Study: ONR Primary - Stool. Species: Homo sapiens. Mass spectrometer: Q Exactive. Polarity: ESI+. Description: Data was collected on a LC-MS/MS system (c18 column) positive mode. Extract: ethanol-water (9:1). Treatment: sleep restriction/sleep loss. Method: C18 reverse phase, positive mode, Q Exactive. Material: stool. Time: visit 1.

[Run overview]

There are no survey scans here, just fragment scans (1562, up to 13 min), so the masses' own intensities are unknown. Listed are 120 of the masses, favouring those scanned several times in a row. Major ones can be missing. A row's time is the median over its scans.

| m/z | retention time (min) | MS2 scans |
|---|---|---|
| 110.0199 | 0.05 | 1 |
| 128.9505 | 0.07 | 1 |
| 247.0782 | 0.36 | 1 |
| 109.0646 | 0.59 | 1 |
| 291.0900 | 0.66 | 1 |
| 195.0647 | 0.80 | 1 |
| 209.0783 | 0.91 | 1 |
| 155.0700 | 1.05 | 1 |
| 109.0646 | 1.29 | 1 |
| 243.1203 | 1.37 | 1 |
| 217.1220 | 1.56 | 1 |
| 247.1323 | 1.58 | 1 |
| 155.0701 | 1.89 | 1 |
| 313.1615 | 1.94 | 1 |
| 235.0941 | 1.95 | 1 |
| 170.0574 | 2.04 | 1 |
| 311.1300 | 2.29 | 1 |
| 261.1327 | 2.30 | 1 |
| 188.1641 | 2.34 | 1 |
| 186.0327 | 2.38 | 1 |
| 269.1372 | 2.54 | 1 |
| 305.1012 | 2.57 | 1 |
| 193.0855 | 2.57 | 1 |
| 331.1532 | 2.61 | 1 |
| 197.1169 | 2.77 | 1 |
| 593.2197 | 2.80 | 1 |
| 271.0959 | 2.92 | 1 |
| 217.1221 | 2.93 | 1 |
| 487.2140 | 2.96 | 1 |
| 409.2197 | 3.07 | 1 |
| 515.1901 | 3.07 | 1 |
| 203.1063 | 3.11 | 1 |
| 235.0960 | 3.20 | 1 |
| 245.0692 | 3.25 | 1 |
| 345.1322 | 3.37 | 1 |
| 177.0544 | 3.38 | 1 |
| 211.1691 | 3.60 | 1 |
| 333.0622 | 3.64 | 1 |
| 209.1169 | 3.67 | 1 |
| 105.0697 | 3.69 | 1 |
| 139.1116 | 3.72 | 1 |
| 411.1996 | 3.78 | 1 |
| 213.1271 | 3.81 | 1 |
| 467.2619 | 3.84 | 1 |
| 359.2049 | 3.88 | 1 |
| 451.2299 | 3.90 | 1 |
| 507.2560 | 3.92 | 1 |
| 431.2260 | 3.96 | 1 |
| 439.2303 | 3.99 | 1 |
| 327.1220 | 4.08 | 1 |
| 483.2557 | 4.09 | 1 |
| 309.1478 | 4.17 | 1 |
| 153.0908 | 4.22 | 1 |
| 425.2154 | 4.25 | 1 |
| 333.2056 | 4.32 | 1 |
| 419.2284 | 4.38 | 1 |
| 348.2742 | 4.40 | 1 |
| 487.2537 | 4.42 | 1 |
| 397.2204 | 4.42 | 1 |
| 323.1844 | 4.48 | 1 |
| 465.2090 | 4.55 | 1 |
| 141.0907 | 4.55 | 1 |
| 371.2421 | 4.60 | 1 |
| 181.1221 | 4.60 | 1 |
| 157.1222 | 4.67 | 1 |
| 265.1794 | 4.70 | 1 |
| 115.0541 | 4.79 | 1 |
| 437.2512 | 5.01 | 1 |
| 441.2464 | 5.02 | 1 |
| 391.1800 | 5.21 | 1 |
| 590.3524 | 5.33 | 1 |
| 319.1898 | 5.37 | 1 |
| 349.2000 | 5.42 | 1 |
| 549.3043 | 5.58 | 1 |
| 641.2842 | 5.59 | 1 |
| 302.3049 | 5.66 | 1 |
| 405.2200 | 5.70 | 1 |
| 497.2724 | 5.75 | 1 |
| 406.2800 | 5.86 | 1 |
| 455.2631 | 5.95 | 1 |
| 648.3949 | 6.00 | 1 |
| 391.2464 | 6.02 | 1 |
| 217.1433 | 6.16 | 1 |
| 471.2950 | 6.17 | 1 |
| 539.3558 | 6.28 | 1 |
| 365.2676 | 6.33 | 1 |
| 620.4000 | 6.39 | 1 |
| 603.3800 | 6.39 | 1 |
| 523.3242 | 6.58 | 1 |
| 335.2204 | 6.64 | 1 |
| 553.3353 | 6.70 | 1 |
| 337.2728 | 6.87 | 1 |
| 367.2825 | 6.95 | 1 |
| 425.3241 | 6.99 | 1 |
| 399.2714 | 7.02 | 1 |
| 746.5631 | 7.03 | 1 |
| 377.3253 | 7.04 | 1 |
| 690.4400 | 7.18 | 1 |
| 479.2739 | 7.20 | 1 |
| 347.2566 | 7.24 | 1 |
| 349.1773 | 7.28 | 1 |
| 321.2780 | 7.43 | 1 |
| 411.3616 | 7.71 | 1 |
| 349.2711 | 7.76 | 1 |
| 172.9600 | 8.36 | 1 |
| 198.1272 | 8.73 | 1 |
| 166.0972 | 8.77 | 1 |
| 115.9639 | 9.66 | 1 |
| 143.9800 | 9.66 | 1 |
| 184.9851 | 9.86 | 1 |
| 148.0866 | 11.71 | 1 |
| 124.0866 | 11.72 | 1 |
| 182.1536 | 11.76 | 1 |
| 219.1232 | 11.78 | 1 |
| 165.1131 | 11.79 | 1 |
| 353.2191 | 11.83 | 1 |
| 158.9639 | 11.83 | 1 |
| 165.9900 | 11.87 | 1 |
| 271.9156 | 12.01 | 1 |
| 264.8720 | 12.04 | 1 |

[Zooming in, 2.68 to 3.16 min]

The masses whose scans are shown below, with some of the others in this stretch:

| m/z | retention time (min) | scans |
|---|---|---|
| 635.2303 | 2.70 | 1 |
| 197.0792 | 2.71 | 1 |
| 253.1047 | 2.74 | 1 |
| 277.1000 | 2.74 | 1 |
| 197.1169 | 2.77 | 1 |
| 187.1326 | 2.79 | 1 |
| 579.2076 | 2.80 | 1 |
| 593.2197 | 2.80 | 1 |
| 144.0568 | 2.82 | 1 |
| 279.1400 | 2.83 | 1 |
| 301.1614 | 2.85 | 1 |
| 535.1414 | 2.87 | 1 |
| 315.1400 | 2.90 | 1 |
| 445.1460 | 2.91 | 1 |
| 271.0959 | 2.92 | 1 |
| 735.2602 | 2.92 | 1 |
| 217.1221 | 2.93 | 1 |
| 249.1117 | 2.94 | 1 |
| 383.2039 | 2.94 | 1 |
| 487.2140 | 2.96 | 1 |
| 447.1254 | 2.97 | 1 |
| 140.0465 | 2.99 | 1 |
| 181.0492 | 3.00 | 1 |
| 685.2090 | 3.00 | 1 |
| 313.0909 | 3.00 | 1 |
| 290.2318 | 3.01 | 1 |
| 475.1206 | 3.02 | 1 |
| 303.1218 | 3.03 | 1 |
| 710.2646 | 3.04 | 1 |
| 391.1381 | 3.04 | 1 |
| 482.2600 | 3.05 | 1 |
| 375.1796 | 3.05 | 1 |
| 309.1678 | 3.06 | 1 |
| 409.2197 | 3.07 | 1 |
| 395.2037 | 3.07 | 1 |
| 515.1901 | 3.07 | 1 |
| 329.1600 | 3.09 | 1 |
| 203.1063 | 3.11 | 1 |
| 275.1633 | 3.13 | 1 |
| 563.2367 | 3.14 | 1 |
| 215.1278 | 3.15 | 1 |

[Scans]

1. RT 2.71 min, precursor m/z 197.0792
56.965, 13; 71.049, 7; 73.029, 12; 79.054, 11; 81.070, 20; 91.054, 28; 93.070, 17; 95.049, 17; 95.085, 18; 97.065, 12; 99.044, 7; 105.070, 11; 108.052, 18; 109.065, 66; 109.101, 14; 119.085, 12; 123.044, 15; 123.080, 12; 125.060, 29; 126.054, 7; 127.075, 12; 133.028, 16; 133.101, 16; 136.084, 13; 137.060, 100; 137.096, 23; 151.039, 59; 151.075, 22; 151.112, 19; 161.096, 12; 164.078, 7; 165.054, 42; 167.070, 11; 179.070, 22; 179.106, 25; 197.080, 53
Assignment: Losses from the precursor: H2O to 179.070, CH4O to 165.054, C2H6O to 151.039, C2H4O2 to 137.060. Low-mass fragments fit 137.096 C9H13O+, 127.075 C7H11O2+, 126.054 C6H8NO2+, 125.060 C7H9O2+, 123.044 C7H7O2+, 119.085 C9H11+, 109.101 C8H13+, 109.065 C7H9O+, 105.070 C8H9+, 99.044 C5H7O2+, 97.065 C6H9O+, 95.085 C7H11+, 95.049 C6H7O+, 93.070 C7H9+, 91.054 C7H7+, 81.070 C6H9+, 79.054 C6H7+, 73.029 C3H5O2+, 71.049 C4H7O+. Possible markers: 91.054 (benzyl or tropylium).

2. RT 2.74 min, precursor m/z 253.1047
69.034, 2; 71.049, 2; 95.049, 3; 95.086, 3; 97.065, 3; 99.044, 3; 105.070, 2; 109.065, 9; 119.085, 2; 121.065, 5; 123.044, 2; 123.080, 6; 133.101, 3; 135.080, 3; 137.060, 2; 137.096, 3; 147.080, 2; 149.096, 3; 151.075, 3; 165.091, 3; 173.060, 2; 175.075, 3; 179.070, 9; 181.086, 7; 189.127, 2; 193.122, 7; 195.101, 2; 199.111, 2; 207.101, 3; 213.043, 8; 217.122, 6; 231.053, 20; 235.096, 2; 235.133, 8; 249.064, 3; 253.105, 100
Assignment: Best ion formula, uncertain: C11H18NaO5+. This ion alone may not settle the call. Estimated probability 0.59.
Peak formulas, by exact mass: 253.105 precursor; 195.101 C11H15O3+; 181.086 C10H13O3+; 179.070 C10H11O3+; 175.075 C11H11O2+; 165.091 C10H13O2+; 151.075 C9H11O2+; 149.096 C10H13O+; 147.080 C10H11O+; 137.096 C9H13O+; 137.060 C8H9O2+; 133.101 C10H13+; 123.044 C7H7O2+; 121.065 C8H9O+; 119.085 C9H11+; 109.065 C7H9O+; 105.070 C8H9+; 99.044 C5H7O2+; 97.065 C6H9O+; 95.086 C7H11+; 95.049 C6H7O+; 71.049 C4H7O+; 69.034 C4H5O+

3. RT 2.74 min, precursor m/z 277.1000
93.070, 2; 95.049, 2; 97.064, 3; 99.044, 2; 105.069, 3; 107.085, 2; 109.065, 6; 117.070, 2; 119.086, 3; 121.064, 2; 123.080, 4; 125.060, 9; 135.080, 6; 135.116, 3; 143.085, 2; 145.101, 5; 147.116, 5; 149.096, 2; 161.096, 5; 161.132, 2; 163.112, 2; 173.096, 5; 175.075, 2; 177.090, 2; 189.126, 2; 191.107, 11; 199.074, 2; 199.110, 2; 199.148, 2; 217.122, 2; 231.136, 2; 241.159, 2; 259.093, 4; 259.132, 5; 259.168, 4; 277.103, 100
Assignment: Low-mass fragments fit 163.112 C11H15O+, 161.132 C12H17+, 161.096 C11H13O+, 149.096 C10H13O+, 135.116 C10H15+, 125.060 C7H9O2+, 121.064 C8H9O+, 119.086 C9H11+, 117.070 C9H9+, 109.065 C7H9O+, 107.085 C8H11+, 105.069 C8H9+, 99.044 C5H7O2+, 97.064 C6H9O+, 95.049 C6H7O+, 93.070 C7H9+.

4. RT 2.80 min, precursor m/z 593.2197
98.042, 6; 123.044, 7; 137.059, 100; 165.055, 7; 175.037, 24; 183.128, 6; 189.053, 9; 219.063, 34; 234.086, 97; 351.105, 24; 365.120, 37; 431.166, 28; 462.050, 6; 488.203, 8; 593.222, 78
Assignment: Tentatively COc1cc(C(O)C(CO)Oc2c(OC)cc(CCCO)cc2OC)ccc1OC1OC(CO)C(O)C(O)C1O or a related isomer (C27H38O13, [M+Na]+). Estimated probability 0.51. Likely class: Lignan glycosides.
Structure candidates for C27H38O13 [M+Na]+, most likely first: 22% COc1cc(C(O)C(CO)Oc2c(OC)cc(CCCO)cc2OC)ccc1OC1OC(CO)C(O)C(O)C1O; 78% other
Peak formulas, by exact mass: 593.222 precursor; 365.120 C16H22NaO8+; 351.105 C15H20NaO8+; 234.086 C11H15NaO4+•; 219.063 C10H12NaO4+; 189.053 C9H10NaO3+; 175.037 C8H8NaO3+; 165.055 C9H9O3+; 137.059 C8H9O2+; 123.044 C7H7O2+

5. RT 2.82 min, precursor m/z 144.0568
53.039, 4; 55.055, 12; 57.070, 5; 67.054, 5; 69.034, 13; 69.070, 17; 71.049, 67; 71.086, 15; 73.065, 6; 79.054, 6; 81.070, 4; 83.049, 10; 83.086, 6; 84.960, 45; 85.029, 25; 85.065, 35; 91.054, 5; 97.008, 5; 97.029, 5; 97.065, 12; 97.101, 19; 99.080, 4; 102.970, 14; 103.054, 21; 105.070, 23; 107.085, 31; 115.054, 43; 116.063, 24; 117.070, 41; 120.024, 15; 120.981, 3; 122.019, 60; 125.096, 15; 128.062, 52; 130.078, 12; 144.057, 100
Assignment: Losses from the precursor: CO to 116.063. Low-mass fragments fit 115.054 C9H7+, 103.054 C8H7+, 91.054 C7H7+, 83.086 C6H11+, 81.070 C6H9+, 79.054 C6H7+, 69.070 C5H9+, 69.034 C4H5O+, 67.054 C5H7+, 57.070 C4H9+, 55.055 C4H7+, 53.039 C4H5+.

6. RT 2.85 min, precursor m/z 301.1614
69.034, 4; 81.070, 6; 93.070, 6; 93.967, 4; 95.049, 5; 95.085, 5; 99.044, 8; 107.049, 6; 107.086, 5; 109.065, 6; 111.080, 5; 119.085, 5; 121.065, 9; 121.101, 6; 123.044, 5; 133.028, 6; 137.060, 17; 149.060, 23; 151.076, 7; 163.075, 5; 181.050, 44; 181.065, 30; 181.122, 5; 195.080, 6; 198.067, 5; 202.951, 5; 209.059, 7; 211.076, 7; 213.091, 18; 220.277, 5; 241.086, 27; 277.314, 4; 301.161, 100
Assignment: Low-mass fragments fit 121.065 C8H9O+, 119.085 C9H11+, 111.080 C7H11O+, 109.065 C7H9O+, 107.086 C8H11+, 107.049 C7H7O+, 99.044 C5H7O2+, 95.085 C7H11+, 95.049 C6H7O+, 93.070 C7H9+, 81.070 C6H9+, 69.034 C4H5O+.

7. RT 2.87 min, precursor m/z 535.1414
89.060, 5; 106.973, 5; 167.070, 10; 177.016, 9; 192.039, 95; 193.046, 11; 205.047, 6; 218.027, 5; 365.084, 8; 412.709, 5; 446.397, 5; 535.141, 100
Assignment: Tentatively COc1cc(C(=O)OCC2OC(Oc3c(OC)cc(O)cc3OC)C(O)C(O)C2O)cc(OC)c1O or a related isomer (C23H28O13, [M+Na]+). Estimated probability 0.52. Likely class: Tannins.
Structure candidates for C23H28O13 [M+Na]+, most likely first: 19% COc1cc(C(=O)OCC2OC(Oc3c(OC)cc(O)cc3OC)C(O)C(O)C2O)cc(OC)c1O; 9% COc1cc(C(=O)OCC2OC(Oc3cc(O)c(OC)c(OC)c3)C(O)C(O)C2O)cc(OC)c1O; 6% COc1cc(OC2OC(COC(=O)c3cc(OC)c(O)c(OC)c3)C(O)C(O)C2O)cc(OC)c1O (in silico); 66% other
Peak formulas, by exact mass: 535.141 precursor; 365.084 C15H18NaO9+; 205.047 C9H10NaO4+; 192.039 C8H9NaO4+•; 177.016 C7H6NaO4+; 167.070 C9H11O3+; 106.973 C3NaO3+; 89.060 C4H9O2+

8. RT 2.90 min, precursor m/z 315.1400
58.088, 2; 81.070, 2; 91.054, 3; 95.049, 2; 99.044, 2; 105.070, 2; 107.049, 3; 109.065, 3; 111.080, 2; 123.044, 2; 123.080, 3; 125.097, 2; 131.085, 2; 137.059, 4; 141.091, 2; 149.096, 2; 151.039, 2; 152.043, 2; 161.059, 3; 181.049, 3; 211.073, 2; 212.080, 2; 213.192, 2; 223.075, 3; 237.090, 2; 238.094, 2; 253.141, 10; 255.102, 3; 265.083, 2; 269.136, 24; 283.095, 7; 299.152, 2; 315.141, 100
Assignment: Losses from the precursor: CH2O2 to 269.136. Low-mass fragments fit 149.096 C10H13O+, 141.091 C8H13O2+, 131.085 C10H11+, 123.044 C7H7O2+, 111.080 C7H11O+, 109.065 C7H9O+, 107.049 C7H7O+, 105.070 C8H9+, 99.044 C5H7O2+, 95.049 C6H7O+, 91.054 C7H7+, 81.070 C6H9+.

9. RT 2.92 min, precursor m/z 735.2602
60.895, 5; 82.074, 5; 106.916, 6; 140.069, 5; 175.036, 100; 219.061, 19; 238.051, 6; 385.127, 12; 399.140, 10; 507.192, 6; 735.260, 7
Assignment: Best ion formula, uncertain: C37H44NaO14+. Estimated probability 0.66.
Structure candidates for C37H44O14 [M+Na]+, most likely first: 13% COc1cc(C(O)C(CO)Oc2ccc(C(O)C(CO)Oc3ccc(C(O)C(CO)c4ccc(O)c(OC)c4)cc3OC)cc2OC)ccc1O; 87% other
Peak formulas, by exact mass: 735.260 precursor; 399.140 C20H24NaO7+; 385.127 C19H22NaO7+; 175.036 C8H8NaO3+

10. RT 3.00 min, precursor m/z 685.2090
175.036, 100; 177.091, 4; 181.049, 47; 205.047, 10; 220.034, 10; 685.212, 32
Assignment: Ion C32H38NaO15+, likely [M+Na]+ of C32H38O15; structure open. Estimated probability 0.77.
Peak formulas, by exact mass: 685.212 precursor; 205.047 C9H10NaO4+; 181.049 C9H9O4+; 177.091 C11H13O2+; 175.036 C8H8NaO3+

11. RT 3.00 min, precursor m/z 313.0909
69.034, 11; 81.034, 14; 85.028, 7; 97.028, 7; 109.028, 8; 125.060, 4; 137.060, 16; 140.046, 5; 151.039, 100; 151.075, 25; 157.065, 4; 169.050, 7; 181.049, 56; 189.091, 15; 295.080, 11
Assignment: Composition C14H17O8+; not identified further. Estimated probability 0.98.
Peak formulas, by exact mass: 189.091 C12H13O2+; 181.049 C9H9O4+; 169.050 C8H9O4+; 157.065 C11H9O+; 151.075 C9H11O2+; 151.039 C8H7O3+; 137.060 C8H9O2+; 125.060 C7H9O2+; 109.028 C6H5O2+; 97.028 C5H5O2+; 85.028 C4H5O2+; 81.034 C5H5O+; 69.034 C4H5O+

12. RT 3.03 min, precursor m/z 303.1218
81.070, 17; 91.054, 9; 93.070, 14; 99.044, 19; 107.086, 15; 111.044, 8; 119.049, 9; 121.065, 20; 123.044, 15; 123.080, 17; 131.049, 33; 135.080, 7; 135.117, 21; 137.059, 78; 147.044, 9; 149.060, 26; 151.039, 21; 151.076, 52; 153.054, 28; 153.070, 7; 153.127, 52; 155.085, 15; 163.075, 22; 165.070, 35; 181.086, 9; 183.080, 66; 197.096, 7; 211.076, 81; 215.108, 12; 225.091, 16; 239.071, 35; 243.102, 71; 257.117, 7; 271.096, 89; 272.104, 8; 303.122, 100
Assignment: Composition C17H19O5+; not identified further. Estimated probability 1.00.
Peak formulas, by exact mass: 303.122 precursor; 271.096 C16H15O4+ (CH4O lost); 257.117 C16H17O3+ (CH2O2 lost); 243.102 C15H15O3+ (C2H4O2 lost); 239.071 C15H11O3+; 225.091 C15H13O2+ (C2H6O3 lost); 211.076 C14H11O2+ (C3H8O3 lost); 197.096 C14H13O+; 183.080 C13H11O+; 181.086 C10H13O3+; 165.070 C13H9+; 163.075 C10H11O2+; 155.085 C12H11+; 153.070 C12H9+; 153.054 C8H9O3+; 151.076 C9H11O2+; 151.039 C8H7O3+; 149.060 C9H9O2+; 147.044 C9H7O2+; 137.059 C8H9O2+; 135.117 C10H15+; 131.049 C9H7O+; 123.044 C7H7O2+; 121.065 C8H9O+; 119.049 C8H7O+; 111.044 C6H7O2+; 107.086 C8H11+; 99.044 C5H7O2+; 93.070 C7H9+; 91.054 C7H7+; 81.070 C6H9+

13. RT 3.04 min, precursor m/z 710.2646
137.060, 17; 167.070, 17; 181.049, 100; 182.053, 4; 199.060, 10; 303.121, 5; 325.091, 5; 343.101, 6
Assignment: Ion C33H44NO16+, likely [M+NH4]+ of C33H40O16; structure open. Estimated probability 0.99. Likely class: Tannins.
Peak formulas, by exact mass: 325.091 C15H17O8+; 199.060 C9H11O5+; 181.049 C9H9O4+; 167.070 C9H11O3+; 137.060 C8H9O2+

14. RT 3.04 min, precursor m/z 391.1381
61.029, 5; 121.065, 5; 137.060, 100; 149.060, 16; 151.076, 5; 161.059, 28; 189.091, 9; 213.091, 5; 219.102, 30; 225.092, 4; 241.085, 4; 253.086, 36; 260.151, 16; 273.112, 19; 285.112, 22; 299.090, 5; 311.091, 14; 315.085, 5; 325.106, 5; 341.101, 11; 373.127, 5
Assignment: Ion C20H23O8+, likely [M+H]+ of C20H22O8; structure open. Estimated probability 0.74.
Peak formulas, by exact mass: 373.127 C20H21O7+ (H2O lost); 341.101 C19H17O6+; 325.106 C19H17O5+; 311.091 C18H15O5+; 285.112 C17H17O4+; 273.112 C16H17O4+; 253.086 C16H13O3+; 241.085 C15H13O3+; 225.092 C15H13O2+; 219.102 C13H15O3+; 213.091 C14H13O2+; 189.091 C12H13O2+; 161.059 C10H9O2+; 151.076 C9H11O2+; 149.060 C9H9O2+; 137.060 C8H9O2+; 121.065 C8H9O+; 61.029 C2H5O2+

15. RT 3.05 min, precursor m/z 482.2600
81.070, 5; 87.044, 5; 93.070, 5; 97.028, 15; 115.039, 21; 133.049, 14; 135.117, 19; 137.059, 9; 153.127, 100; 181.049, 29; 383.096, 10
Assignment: Ion C21H40NO11+, likely [M+NH4]+ of C21H36O11; structure open. Estimated probability 0.97.
Structure candidates for C21H36O11 [M+NH4]+, most likely first: 13% C=CC1(C)CCC(C(C)(C)OC2OC(COC3OCC(O)(CO)C3O)C(O)C(O)C2O)O1; 4% CC1(C)C2CCC(O)(COC3OC(COC4OCC(O)(CO)C4O)C(O)C(O)C3O)C1C2; 4% CC1(C)OC2(C)CCC1CC2OC1OC(COC2OCC(O)(CO)C2O)C(O)C(O)C1O; 4% Linalool oxide D 3-[apiosyl-(1->6)-glucoside], C=CC1(C)CCC(OC2OC(COC3OCC(O)(CO)C3O)C(O)C(O)C2O)C(C)(C)O1; 75% other
Peak formulas, by exact mass: 181.049 C9H9O4+; 153.127 C10H17O+; 137.059 C8H9O2+; 135.117 C10H15+; 133.049 C5H9O4+; 115.039 C5H7O3+; 97.028 C5H5O2+; 93.070 C7H9+; 87.044 C4H7O2+; 81.070 C6H9+

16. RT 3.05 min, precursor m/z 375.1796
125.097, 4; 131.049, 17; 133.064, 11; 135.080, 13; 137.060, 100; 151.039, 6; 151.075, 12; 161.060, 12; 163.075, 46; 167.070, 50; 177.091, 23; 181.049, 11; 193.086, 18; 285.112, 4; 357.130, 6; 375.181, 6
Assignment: Composition C21H27O6+; not identified further. Estimated probability 1.00.
Structure candidates, most likely first: 18% COc1cc(CC(CO)C(CO)Cc2cc(OC)c(O)c(OC)c2)ccc1O as [M+H-H2O]+; 4% COc1cc(CC2COCC2Cc2cc(OC)c(O)c(OC)c2)ccc1O as [M+H]+ (in silico); 78% other
Peak formulas, by exact mass: 375.181 precursor; 285.112 C17H17O4+ (C4H10O2 lost); 193.086 C11H13O3+; 181.049 C9H9O4+; 177.091 C11H13O2+; 167.070 C9H11O3+; 163.075 C10H11O2+; 161.060 C10H9O2+; 151.075 C9H11O2+; 151.039 C8H7O3+; 137.060 C8H9O2+; 133.064 C9H9O+; 131.049 C9H7O+

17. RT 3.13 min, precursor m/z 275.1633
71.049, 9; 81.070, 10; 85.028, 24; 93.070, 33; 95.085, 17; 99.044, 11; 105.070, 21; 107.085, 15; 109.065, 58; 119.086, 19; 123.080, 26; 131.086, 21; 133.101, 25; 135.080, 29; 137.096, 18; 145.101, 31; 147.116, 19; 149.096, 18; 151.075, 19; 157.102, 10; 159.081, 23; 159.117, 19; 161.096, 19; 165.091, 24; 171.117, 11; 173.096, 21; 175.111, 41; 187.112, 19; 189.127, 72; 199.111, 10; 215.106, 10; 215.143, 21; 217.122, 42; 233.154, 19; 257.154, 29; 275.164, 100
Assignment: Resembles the [M+H-2H2O]+ spectrum of Dihydroartemisinin (CC1CCC2C(C)C(O)OC3OC4(C)CCC1C32OO4, m/z 249.1485); the precursor differs by +C2H2. Ion formula C17H23O3+. The formula is firmer than the structure.
Peak formulas, by exact mass: 275.164 precursor; 257.154 C17H21O2+ (H2O lost); 217.122 C14H17O2+ (C3H6O lost); 215.143 C15H19O+ (C2H4O2 lost); 199.111 C14H15O+ (C3H8O2 lost); 189.127 C13H17O+ (C4H6O2 lost); 187.112 C13H15O+ (C4H8O2 lost); 175.111 C12H15O+; 173.096 C12H13O+; 171.117 C13H15+; 161.096 C11H13O+; 159.117 C12H15+; 159.081 C11H11O+; 157.102 C12H13+; 151.075 C9H11O2+; 149.096 C10H13O+; 147.116 C11H15+; 145.101 C11H13+; 133.101 C10H13+; 131.086 C10H11+; 119.086 C9H11+; 109.065 C7H9O+; 107.085 C8H11+; 105.070 C8H9+; 95.085 C7H11+; 93.070 C7H9+; 81.070 C6H9+; 71.049 C4H7O+

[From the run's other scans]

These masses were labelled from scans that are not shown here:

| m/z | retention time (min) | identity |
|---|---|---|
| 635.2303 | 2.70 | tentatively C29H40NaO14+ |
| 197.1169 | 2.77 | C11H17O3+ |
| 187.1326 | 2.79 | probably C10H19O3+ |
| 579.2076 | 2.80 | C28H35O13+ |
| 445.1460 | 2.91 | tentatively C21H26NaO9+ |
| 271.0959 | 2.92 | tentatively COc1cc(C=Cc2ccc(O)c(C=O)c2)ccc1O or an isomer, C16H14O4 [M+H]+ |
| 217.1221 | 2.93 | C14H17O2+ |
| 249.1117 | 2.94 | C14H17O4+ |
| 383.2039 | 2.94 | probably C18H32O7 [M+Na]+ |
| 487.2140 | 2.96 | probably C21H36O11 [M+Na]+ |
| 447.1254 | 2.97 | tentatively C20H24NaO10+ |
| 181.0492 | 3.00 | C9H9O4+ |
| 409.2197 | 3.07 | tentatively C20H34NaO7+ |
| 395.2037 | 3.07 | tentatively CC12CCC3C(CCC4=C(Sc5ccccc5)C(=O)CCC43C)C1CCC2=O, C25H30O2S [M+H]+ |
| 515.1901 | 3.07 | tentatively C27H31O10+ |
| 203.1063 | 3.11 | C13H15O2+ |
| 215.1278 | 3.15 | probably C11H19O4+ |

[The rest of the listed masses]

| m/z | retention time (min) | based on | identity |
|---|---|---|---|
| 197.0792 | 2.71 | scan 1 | unknown |
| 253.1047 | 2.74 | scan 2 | tentatively C11H18NaO5+ |
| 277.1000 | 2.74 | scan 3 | unknown |
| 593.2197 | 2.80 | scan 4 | tentatively COc1cc(C(O)C(CO)Oc2c(OC)cc(CCCO)cc2OC)ccc1OC1OC(CO)C(O)C(O)C1O or an isomer, C27H38O13 [M+Na]+ |
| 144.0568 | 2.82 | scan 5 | unknown |
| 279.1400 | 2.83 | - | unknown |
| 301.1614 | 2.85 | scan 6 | unknown |
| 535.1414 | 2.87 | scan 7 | tentatively COc1cc(C(=O)OCC2OC(Oc3c(OC)cc(O)cc3OC)C(O)C(O)C2O)cc(OC)c1O or an isomer, C23H28O13 [M+Na]+ |
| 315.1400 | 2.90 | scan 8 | unknown |
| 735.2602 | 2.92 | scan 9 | tentatively C37H44NaO14+ |
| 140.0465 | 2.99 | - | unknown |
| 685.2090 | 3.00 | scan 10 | probably C32H38O15 [M+Na]+ |
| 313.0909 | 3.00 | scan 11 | C14H17O8+ |
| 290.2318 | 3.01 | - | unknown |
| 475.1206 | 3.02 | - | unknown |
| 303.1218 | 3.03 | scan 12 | C17H19O5+ |
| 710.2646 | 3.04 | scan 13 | probably C33H40O16 [M+NH4]+ |
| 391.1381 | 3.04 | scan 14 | probably C20H22O8 [M+H]+ |
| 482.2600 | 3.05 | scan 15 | probably C21H36O11 [M+NH4]+ |
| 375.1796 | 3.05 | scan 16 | C21H27O6+ |
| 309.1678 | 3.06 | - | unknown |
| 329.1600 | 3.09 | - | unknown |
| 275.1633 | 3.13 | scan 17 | C17H23O3+ |
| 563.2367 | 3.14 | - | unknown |